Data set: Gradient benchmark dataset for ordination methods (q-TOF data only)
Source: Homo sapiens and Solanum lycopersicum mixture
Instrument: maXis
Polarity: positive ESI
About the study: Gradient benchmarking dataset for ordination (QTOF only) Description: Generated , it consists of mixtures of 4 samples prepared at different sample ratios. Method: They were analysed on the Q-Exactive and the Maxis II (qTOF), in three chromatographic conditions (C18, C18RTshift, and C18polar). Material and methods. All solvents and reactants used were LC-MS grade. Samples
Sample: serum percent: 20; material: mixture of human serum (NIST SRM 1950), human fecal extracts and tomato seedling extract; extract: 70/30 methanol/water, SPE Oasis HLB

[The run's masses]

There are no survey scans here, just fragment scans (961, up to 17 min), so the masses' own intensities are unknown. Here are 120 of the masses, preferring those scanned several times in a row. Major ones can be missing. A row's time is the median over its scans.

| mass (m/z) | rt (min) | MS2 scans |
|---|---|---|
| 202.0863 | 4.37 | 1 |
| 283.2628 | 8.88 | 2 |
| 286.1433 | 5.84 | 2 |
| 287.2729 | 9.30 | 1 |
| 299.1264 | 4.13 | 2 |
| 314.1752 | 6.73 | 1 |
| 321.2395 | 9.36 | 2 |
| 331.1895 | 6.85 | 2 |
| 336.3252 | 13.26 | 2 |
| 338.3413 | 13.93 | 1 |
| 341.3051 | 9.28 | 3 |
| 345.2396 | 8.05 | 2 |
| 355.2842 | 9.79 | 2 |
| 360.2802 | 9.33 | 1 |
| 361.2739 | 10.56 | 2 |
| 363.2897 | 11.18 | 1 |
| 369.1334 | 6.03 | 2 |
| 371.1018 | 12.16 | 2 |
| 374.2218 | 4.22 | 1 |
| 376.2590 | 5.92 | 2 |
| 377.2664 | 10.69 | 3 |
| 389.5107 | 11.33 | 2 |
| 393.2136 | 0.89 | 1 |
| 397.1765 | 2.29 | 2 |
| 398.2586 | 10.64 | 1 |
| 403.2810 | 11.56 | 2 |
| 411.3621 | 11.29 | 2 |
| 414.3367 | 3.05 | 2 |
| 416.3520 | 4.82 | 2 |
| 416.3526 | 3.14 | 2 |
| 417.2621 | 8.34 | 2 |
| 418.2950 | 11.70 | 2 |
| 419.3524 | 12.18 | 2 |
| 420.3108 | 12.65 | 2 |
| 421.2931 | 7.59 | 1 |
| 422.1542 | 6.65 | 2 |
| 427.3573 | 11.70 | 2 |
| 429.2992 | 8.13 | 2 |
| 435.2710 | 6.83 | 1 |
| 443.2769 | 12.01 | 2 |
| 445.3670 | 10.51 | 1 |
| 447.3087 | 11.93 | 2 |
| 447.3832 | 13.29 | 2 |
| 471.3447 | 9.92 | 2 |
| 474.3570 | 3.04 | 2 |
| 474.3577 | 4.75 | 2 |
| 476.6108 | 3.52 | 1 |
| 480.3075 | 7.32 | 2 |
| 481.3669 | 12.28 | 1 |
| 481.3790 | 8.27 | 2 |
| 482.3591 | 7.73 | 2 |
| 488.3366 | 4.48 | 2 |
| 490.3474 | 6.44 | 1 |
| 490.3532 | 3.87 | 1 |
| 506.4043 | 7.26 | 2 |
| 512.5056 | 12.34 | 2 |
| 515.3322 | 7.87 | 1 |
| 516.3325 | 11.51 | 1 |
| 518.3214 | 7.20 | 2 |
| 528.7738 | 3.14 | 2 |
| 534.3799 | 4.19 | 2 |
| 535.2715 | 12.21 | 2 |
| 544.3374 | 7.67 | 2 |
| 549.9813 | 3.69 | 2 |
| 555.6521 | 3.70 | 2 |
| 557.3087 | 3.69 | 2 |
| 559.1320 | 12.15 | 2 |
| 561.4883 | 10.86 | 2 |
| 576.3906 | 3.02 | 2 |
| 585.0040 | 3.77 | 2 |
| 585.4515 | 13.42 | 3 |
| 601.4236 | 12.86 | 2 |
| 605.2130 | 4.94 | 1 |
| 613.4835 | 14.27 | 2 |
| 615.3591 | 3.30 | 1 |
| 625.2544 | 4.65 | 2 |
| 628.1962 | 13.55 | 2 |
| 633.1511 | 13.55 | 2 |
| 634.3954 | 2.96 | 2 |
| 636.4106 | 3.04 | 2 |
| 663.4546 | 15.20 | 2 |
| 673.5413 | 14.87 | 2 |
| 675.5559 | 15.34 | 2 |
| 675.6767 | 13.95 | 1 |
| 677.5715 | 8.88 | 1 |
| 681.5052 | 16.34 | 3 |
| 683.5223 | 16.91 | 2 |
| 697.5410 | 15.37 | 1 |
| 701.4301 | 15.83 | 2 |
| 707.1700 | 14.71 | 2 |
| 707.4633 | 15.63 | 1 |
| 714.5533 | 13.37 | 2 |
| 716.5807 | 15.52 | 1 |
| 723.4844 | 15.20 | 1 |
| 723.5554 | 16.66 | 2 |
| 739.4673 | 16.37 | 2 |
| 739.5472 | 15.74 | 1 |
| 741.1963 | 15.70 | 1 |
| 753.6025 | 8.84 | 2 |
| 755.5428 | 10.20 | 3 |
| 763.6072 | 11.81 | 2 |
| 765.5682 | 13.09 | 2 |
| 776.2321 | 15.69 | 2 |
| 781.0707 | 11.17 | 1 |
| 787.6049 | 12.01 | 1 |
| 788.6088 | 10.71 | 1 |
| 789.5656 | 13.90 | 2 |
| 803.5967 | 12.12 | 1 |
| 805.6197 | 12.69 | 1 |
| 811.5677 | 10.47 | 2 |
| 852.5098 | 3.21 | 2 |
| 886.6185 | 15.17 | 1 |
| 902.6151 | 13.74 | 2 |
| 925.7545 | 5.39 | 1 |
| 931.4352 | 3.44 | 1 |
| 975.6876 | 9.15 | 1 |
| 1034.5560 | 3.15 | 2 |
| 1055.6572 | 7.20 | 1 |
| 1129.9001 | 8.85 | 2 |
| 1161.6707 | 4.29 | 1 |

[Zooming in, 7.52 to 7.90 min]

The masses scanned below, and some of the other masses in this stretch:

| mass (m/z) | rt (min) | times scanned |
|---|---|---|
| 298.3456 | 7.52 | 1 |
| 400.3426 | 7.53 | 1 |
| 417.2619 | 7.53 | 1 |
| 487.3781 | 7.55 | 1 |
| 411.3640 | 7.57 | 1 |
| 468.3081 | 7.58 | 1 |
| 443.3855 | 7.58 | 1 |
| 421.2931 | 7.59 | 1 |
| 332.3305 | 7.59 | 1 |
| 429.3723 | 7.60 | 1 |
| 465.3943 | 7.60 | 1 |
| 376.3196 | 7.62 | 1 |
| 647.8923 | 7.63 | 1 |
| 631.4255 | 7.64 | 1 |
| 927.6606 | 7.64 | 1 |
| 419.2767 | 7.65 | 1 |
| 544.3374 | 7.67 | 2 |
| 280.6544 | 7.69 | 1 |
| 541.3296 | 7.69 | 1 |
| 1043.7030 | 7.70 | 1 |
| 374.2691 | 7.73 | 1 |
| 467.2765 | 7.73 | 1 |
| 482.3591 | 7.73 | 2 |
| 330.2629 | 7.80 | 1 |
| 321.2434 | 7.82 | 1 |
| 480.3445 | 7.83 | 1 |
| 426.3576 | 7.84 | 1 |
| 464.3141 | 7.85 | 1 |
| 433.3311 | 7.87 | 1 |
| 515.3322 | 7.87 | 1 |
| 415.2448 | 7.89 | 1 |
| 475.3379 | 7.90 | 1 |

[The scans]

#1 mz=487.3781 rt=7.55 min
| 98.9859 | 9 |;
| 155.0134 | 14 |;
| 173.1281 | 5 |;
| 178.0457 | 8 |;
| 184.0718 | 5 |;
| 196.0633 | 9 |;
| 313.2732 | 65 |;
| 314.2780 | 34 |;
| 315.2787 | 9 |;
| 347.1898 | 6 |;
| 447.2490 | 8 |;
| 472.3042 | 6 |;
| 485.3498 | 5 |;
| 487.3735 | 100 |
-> Ion formula probably C29H52NaO4+. Another ion of the same compound would help confirm this.

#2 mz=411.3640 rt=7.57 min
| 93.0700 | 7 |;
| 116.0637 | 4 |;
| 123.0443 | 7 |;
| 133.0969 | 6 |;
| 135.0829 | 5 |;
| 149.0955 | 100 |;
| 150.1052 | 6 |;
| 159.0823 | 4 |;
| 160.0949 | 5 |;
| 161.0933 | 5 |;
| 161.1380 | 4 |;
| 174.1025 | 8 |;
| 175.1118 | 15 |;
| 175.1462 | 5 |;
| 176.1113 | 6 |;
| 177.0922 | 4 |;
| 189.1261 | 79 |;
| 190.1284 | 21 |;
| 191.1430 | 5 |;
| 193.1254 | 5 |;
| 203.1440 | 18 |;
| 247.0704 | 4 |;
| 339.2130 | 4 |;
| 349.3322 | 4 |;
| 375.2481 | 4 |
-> Tentatively CC(C)=CCCC(C)CCCC(C)=CCCC1(C)CCc2cc(C)c(C)c(C)c2O1 or a related isomer (C29H46O, [M+H]+). Class: Prenol lipids.
Fragment ions:
  203.1440: C14H19O+
  191.1430: C13H19O+
  189.1261: C13H17O+
  175.1118: C12H15O+
  149.0955: C10H13O+
  93.0700: C7H9+
Possible structures (probability):
  0.09 CC(C)=CCCC(C)CCCC(C)=CCCC1(C)CCc2cc(C)c(C)c(C)c2O1 as [M+H]+
  0.06 CC(C)=CCCC(C)CCCC(C)CCCC1(C)CCc2c(C)c(O)c(C)c(C)c2O1 as [M+H-H2O]+
  0.03 CC(C)=CCCC(C)CCCC(C)=CCCC1(C)CCc2c(C)cc(C)c(C)c2O1 as [M+H]+ (in silico)
  0.82 not listed

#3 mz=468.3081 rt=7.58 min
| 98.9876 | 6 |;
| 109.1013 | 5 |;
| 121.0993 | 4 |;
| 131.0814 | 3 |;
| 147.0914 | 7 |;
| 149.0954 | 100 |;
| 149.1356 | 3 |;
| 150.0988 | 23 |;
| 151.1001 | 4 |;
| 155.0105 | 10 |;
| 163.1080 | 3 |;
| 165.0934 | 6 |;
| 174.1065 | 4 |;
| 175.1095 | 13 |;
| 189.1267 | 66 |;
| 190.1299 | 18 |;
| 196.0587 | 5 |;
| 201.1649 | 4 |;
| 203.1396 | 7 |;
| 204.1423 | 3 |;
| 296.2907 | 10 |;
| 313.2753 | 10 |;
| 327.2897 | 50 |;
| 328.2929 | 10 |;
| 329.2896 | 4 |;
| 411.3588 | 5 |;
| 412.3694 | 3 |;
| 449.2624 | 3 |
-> Lipid: LPE 17:0 (C22H46NO7P, [M+H]+). Branching and the place of the chain on the backbone are not determined.
Fragment ions:
  327.2897: C20H39O3+ (C2H8NO4P lost)
  313.2753: C19H37O3+ (C3H10NO4P lost)
  196.0587: C9H10NO4+
  189.1267: C13H17O+
  155.0105: C3H8O5P+
  149.0954: C10H13O+
  109.1013: C8H13+

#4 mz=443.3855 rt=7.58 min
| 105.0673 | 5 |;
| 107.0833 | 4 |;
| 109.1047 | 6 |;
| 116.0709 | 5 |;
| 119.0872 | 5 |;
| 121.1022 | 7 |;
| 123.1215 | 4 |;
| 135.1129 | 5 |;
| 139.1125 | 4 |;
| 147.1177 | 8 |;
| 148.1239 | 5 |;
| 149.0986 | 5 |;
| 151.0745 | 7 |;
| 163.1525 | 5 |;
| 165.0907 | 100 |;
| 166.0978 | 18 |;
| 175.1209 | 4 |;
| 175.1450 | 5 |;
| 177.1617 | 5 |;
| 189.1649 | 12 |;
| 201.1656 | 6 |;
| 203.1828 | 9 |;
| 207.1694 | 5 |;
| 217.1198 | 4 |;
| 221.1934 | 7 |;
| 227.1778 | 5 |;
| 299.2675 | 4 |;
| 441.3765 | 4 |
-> Ion formula C30H51O2+; adduct and structure open. A better scan would help confirm this.
Fragment ions:
  227.1778: C17H23+
  166.0978: C10H14O2+•
  165.0907: C10H13O2+
  151.0745: C9H11O2+
  147.1177: C11H15+
  139.1125: C9H15O+
  121.1022: C9H13+
Possible structures (probability):
  0.07 Protopanaxadiol, CC(C)=CCCC(C)(O)C1CCC2(C)C1C(O)CC1C3(C)CCC(O)C(C)(C)C3CCC12C as [M+H-H2O]+
  0.05 3-epi-glochidiol, C=C(C)C1CCC2(C)CCC3(C)C(CCC4C5(C)C(O)CC(O)C(C)(C)C5CCC43C)C12 as [M+H]+
  0.04 Uvaol, CC1CCC2(CO)CCC3(C)C(=CCC4C5(C)CCC(O)C(C)(C)C5CCC43C)C2C1C as [M+H]+
  0.03 Betulin, C=C(C)C1CCC2(CO)CCC3(C)C(CCC4C5(C)CCC(O)C(C)(C)C5CCC43C)C12 as [M+H]+
  0.81 not listed

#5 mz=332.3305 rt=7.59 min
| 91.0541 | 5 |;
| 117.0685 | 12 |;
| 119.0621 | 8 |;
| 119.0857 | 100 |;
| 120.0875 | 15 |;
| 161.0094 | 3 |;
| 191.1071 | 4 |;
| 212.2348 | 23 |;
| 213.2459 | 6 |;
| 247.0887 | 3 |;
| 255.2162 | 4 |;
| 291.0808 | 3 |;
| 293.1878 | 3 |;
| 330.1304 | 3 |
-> Tentatively dodecyl-[(4-ethylphenyl)methyl]-dimethylazanium, CCCCCCCCCCCC[N+](C)(C)Cc1ccc(CC)cc1 or a related isomer (C23H42N, [M]+). A better scan would help confirm this.
Fragment ions:
  119.0857: C9H11+
  117.0685: C9H9+
  91.0541: C7H7+

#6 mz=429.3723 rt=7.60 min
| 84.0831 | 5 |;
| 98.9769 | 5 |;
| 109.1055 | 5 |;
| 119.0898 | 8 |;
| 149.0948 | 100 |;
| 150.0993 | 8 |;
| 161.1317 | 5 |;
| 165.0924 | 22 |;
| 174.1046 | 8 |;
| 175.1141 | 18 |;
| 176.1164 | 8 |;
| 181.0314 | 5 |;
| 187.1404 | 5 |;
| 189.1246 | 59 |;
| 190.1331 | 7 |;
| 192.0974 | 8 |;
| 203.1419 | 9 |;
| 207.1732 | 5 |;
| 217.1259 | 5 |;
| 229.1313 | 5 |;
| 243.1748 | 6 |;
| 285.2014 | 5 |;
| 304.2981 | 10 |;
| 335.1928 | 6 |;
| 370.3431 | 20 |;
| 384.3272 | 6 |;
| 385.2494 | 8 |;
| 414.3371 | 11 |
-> Ion formula probably C29H49O2+.

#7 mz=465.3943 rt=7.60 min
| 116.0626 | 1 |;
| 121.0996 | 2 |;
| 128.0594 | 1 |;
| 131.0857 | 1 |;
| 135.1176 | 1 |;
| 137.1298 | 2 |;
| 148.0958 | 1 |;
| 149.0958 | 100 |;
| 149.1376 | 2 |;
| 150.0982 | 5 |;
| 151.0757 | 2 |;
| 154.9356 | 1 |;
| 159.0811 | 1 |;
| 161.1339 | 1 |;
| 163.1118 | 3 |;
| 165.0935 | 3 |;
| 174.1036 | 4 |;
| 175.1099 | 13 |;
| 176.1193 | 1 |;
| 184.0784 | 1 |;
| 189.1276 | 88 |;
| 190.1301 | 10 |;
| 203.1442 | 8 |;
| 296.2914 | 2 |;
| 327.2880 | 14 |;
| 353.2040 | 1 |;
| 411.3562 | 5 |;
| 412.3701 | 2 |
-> Likely formula C29H52O4 ([M+H]+, ion C29H53O4+).
Fragment ions:
  327.2880: C20H39O3+ (C9H14O lost)
  189.1276: C13H17O+
  149.0958: C10H13O+

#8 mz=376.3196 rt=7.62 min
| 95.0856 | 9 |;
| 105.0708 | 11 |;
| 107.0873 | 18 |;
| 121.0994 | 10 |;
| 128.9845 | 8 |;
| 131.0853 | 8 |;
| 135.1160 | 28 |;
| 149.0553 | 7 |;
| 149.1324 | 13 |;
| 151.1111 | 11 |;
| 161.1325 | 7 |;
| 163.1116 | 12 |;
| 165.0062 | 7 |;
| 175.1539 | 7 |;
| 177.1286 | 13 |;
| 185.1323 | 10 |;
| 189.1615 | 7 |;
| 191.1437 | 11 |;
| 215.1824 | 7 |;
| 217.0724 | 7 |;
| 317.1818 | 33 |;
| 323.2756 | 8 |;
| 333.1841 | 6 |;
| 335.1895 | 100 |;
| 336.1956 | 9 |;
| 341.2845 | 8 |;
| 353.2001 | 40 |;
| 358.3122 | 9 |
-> Ion formula probably C24H42NO2+. Much of the strong signal is not assigned to this ion.

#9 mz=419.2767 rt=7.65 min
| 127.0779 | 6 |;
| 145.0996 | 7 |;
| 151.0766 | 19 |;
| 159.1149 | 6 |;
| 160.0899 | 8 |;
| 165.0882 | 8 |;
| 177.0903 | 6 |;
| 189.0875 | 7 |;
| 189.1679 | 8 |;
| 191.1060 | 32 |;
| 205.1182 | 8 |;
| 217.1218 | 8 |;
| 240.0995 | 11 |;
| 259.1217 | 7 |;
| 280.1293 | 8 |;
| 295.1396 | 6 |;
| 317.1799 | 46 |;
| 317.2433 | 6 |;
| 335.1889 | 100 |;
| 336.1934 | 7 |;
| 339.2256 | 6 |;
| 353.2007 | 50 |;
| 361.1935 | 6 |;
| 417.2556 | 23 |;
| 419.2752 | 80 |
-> Ion formula probably C25H39O5+. A better scan would help confirm this. Much of the strong signal is not assigned to this ion.

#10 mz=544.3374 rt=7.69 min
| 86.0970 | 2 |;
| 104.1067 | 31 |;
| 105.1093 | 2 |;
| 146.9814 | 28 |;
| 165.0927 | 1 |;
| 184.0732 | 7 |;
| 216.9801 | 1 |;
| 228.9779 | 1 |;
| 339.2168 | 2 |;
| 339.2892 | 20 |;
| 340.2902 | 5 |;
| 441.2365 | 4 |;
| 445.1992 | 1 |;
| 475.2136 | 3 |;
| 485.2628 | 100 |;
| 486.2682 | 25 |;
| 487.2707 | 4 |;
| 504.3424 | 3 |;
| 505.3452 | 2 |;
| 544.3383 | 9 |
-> Likely formula C26H52NO7P ([M+Na]+, ion C26H52NNaO7P+). Class: Glycerophospholipids.
Fragment ions:
  544.3383: precursor
  485.2628: C23H43NaO7P+ (C3H9N lost)
  339.2892: C21H39O3+
  146.9814: C2H5NaO4P+
  104.1067: C5H14NO+

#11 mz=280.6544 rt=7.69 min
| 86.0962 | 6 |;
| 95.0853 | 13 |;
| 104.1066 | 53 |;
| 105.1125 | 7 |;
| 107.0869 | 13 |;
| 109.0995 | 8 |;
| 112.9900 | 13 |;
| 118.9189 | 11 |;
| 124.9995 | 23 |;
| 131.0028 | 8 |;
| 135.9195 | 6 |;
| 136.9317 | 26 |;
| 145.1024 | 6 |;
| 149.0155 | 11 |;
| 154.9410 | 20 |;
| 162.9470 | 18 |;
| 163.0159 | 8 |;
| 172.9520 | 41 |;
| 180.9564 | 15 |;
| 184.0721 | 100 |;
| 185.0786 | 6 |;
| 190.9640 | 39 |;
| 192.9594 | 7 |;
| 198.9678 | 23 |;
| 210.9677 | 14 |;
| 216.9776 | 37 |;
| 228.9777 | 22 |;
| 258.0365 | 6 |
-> Reads as inorganic or metal-containing ion. A better scan would help confirm this.

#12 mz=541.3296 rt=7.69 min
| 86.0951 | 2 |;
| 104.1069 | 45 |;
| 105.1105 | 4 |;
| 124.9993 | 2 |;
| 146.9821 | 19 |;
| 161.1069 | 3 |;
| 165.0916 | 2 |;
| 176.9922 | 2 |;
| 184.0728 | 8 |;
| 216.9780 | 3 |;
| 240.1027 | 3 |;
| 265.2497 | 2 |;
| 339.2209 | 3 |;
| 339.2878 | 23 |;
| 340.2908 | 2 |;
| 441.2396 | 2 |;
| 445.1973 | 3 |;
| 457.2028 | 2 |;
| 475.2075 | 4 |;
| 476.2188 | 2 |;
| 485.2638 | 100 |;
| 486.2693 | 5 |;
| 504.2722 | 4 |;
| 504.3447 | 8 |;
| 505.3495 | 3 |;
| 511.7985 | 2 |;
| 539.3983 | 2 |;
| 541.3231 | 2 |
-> Neutral losses: C4H8 to 485.2638. Low-mass fragments fit 104.1069 C5H14NO+. Often a marker: 104.1069 (choline); isomers are possible.

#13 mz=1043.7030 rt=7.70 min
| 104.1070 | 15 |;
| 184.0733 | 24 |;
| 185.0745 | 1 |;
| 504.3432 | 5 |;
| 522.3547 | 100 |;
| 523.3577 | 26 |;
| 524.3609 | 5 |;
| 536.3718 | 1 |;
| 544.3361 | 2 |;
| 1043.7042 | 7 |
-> Elutes with scan 10, and the two masses fit one molecule, C26H52NO7P, as [M+Na]+ there and [2M+H]+ here. The ion is then C52H105N2O14P2+.

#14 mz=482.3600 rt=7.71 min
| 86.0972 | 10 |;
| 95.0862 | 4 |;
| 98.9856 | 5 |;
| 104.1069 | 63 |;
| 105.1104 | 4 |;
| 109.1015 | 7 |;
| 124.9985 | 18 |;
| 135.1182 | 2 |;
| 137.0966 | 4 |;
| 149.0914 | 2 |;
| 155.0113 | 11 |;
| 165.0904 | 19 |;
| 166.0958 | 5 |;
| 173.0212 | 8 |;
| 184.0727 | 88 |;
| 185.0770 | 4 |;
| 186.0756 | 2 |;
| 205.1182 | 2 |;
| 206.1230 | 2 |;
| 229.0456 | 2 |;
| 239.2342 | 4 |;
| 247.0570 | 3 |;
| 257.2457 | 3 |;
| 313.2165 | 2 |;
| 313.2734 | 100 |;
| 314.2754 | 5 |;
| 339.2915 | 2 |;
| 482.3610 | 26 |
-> Tentatively the lipid PC O-16:0 (C24H52NO6P, [M+H]+).
Fragment ions:
  482.3610: precursor
  313.2734: C19H37O3+
  184.0727: C5H15NO4P+
  173.0212: C3H10O6P+
  165.0904: C10H13O2+
  124.9985: C2H6O4P+
  109.1015: C8H13+
  104.1069: C5H14NO+
  86.0972: C5H12N+

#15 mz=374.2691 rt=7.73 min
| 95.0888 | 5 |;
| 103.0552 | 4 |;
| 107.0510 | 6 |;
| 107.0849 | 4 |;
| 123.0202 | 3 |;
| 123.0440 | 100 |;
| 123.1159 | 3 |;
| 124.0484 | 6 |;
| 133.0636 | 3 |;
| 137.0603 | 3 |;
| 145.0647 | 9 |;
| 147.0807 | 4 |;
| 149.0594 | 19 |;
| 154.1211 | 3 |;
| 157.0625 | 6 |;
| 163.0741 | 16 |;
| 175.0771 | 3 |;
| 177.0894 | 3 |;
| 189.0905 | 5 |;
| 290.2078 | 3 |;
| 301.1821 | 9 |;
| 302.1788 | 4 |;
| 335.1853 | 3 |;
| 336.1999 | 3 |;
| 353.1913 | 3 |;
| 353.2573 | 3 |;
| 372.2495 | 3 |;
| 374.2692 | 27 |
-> Ion formula C23H36NO3+; adduct and structure open. Class: Phenols.
Fragment ions:
  374.2692: precursor
  189.0905: C12H13O2+ (C11H23NO lost)
  163.0741: C10H11O2+
  149.0594: C9H9O2+
  145.0647: C10H9O+
  123.0440: C7H7O2+
  107.0849: C8H11+
  103.0552: C8H7+

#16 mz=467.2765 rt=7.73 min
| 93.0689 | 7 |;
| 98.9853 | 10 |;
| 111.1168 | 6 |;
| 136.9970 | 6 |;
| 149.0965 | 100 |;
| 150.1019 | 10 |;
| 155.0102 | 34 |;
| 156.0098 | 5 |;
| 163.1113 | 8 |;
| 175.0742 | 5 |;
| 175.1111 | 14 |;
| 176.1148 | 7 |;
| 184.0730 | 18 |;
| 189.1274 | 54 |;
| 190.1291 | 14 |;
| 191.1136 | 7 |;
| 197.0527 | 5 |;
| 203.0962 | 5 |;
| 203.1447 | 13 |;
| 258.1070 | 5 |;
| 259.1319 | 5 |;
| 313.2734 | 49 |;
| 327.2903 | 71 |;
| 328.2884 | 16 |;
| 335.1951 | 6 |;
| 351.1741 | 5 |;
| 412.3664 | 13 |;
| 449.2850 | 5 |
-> Ion formula probably C22H44O8P+. Another ion of the same compound would help confirm this.
Fragment ions:
  335.1951: C16H32O5P+ (C6H12O3 lost)
  327.2903: C20H39O3+ (C2H5O5P lost)
  313.2734: C19H37O3+ (C3H7O5P lost)
  259.1319: C9H24O6P+
  189.1274: C13H17O+
  175.1111: C12H15O+
  175.0742: C11H11O2+
  163.1113: C11H15O+
  155.0102: C3H8O5P+
  149.0965: C10H13O+
  111.1168: C8H15+
  93.0689: C7H9+

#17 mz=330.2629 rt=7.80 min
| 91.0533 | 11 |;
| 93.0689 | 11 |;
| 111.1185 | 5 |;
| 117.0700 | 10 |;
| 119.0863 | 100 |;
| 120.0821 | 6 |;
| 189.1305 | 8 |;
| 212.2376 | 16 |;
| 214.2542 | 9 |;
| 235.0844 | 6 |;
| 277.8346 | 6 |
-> Tentative formulas, best first: C18H36NO4+ 0.70. The first would be C18H35NO4 as [M+H]+. Assuming C18H36NO4+: assigned product ions: 212.2376 C14H30N+, 119.0863 C9H11+, 117.0700 C9H9+, 93.0689 C7H9+, 91.0533 C7H7+.

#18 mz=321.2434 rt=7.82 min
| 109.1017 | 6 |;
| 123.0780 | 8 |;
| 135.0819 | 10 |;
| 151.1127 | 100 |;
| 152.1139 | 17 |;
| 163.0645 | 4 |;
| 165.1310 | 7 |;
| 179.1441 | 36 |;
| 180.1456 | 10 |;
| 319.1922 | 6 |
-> Ion formula C20H33O3+; adduct and structure open. A better scan would help confirm this.

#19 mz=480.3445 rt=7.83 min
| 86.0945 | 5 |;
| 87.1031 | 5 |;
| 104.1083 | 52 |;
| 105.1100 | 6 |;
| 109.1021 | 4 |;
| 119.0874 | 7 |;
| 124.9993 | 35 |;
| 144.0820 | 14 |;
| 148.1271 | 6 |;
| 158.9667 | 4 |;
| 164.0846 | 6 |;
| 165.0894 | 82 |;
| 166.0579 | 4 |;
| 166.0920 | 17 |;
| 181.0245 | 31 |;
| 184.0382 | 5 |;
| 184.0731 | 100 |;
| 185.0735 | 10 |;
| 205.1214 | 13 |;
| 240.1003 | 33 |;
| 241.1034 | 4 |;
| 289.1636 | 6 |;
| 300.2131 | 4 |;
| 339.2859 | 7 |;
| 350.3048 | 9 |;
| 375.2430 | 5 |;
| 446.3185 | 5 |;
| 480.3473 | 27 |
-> Likely formula C24H50NO6P ([M+H]+, ion C24H51NO6P+). Class: Glycerophospholipids.
Fragment ions:
  480.3473: precursor
  350.3048: C22H40NO2+
  205.1214: C13H17O2+
  184.0731: C5H15NO4P+
  181.0245: C5H10O5P+
  165.0894: C10H13O2+
  124.9993: C2H6O4P+
  109.1021: C8H13+

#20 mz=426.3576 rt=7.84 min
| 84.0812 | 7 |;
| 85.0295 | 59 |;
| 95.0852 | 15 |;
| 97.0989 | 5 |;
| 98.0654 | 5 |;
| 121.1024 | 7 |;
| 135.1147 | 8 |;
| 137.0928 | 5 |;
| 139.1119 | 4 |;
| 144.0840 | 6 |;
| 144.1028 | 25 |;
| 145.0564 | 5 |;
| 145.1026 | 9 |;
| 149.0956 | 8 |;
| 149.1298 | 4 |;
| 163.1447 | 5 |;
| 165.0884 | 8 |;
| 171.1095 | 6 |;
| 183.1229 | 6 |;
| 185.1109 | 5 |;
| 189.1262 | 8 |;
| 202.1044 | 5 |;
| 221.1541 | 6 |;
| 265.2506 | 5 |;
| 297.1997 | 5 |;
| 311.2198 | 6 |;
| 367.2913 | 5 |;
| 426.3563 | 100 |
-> Ion formula C25H48NO4+; adduct and structure open.

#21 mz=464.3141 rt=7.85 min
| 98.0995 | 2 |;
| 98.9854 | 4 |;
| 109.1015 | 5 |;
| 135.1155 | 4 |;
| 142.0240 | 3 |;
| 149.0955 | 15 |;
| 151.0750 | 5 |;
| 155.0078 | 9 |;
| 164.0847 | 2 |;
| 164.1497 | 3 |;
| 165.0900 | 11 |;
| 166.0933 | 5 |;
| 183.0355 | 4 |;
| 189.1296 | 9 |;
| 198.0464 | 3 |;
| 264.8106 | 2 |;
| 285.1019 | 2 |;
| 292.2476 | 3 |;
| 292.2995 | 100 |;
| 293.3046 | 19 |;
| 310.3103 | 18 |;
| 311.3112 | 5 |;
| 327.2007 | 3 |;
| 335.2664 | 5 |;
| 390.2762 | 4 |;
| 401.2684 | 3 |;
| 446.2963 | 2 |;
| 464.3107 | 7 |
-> Likely formula C23H46NO6P ([M+H]+, ion C23H47NO6P+). Class: Glycerophospholipids.
Fragment ions:
  464.3107: precursor
  390.2762: C20H41NO4P+ (C3H6O2 lost)
  310.3103: C20H40NO+ (C3H7O5P lost)
  292.2995: C20H38N+ (C3H9O6P lost)
  165.0900: C10H13O2+
  151.0750: C9H11O2+
  149.0955: C10H13O+
  109.1015: C8H13+
Possible structures for C23H46NO6P [M+H]+ (probability):
  0.14 CCCCCC=CCC=CCCCCCCCCNCCOP(=O)(O)OCC(O)CO (in silico)
  0.86 not listed

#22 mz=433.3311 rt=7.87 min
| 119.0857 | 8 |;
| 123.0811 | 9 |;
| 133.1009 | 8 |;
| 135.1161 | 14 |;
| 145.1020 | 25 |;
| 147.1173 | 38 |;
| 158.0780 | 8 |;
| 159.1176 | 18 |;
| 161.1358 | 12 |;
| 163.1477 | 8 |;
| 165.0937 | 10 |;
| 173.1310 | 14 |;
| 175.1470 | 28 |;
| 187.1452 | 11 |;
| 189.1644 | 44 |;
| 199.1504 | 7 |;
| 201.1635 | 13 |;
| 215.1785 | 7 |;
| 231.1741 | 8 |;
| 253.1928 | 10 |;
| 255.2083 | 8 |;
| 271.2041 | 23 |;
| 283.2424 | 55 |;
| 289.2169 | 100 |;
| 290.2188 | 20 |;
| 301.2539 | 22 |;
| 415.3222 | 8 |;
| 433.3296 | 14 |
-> Ion formula C27H45O4+; adduct and structure open.
Fragment ions:
  433.3296: precursor
  415.3222: C27H43O3+ (H2O lost)
  301.2539: C21H33O+ (C6H12O3 lost)
  289.2169: C19H29O2+ (C8H16O2 lost)
  283.2424: C21H31+ (C6H14O4 lost)
  271.2041: C19H27O+ (C8H18O3 lost)
  255.2083: C19H27+ (C8H18O4 lost)
  231.1741: C16H23O+
  215.1785: C16H23+
  201.1635: C15H21+
  189.1644: C14H21+
  175.1470: C13H19+
  173.1310: C13H17+
  163.1477: C12H19+
  159.1176: C12H15+
  147.1173: C11H15+
  145.1020: C11H13+
  135.1161: C10H15+
  133.1009: C10H13+
  123.0811: C8H11O+
  119.0857: C9H11+

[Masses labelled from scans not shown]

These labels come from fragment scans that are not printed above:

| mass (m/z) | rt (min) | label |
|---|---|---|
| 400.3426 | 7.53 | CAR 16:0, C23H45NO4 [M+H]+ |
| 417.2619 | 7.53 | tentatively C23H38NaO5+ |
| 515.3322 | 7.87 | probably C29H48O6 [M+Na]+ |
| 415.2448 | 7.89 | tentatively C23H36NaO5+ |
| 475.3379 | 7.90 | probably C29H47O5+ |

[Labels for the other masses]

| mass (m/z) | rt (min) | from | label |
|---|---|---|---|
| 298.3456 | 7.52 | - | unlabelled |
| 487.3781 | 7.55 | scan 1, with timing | probably [M+Na]+ of the molecule that gives 465.3943 (C29H52O4) |
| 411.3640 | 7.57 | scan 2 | tentatively CC(C)=CCCC(C)CCCC(C)=CCCC1(C)CCc2cc(C)c(C)c(C)c2O1 or an isomer, C29H46O [M+H]+ |
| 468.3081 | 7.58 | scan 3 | LPE 17:0, C22H46NO7P [M+H]+ |
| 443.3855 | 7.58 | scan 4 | probably C30H51O2+ |
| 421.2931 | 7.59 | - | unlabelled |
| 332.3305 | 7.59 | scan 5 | tentatively dodecyl-[(4-ethylphenyl)methyl]-dimethylazanium or an isomer, C23H42N [M]+, usually a lab contaminant |
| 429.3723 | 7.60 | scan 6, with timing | probably [M+H-2H2O]+ of the molecule that gives 465.3943 (C29H52O4) |
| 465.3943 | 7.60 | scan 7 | probably C29H52O4 [M+H]+ |
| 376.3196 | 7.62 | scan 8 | tentatively C24H42NO2+ (the spectrum may be mixed) |
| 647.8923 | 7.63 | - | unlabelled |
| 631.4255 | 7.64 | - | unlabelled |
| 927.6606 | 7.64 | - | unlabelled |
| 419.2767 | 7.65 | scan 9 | tentatively C25H39O5+ (the spectrum may be mixed) |
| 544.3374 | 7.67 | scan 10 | probably C26H52NO7P [M+Na]+ |
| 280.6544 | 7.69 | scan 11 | probably an inorganic or metal-containing ion |
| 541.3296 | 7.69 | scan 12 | unlabelled |
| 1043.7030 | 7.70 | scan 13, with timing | probably [2M+H]+ of the molecule that gives 544.3374 (C26H52NO7P) |
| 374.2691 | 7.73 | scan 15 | C23H36NO3+ |
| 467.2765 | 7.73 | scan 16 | tentatively C22H44O8P+ |
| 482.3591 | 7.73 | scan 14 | tentatively PC O-16:0, C24H52NO6P [M+H]+ |
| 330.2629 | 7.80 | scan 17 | unlabelled |
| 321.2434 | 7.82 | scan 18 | probably C20H33O3+ |
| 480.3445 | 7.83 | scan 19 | probably C24H50NO6P [M+H]+ |
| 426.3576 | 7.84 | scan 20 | probably C25H48NO4+ |
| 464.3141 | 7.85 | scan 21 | probably C23H46NO6P [M+H]+ |
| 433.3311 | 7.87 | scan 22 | C27H45O4+ |

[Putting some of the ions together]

- At 7.60 min, 3 masses probably come from one molecule, C29H52O4: 465.3943 [M+H]+, 487.3781 [M+Na]+ and 429.3723 [M+H-2H2O]+.
- At 7.67 min, 2 masses probably come from one molecule, C26H52NO7P: 544.3374 [M+Na]+ and 1043.7030 [2M+H]+.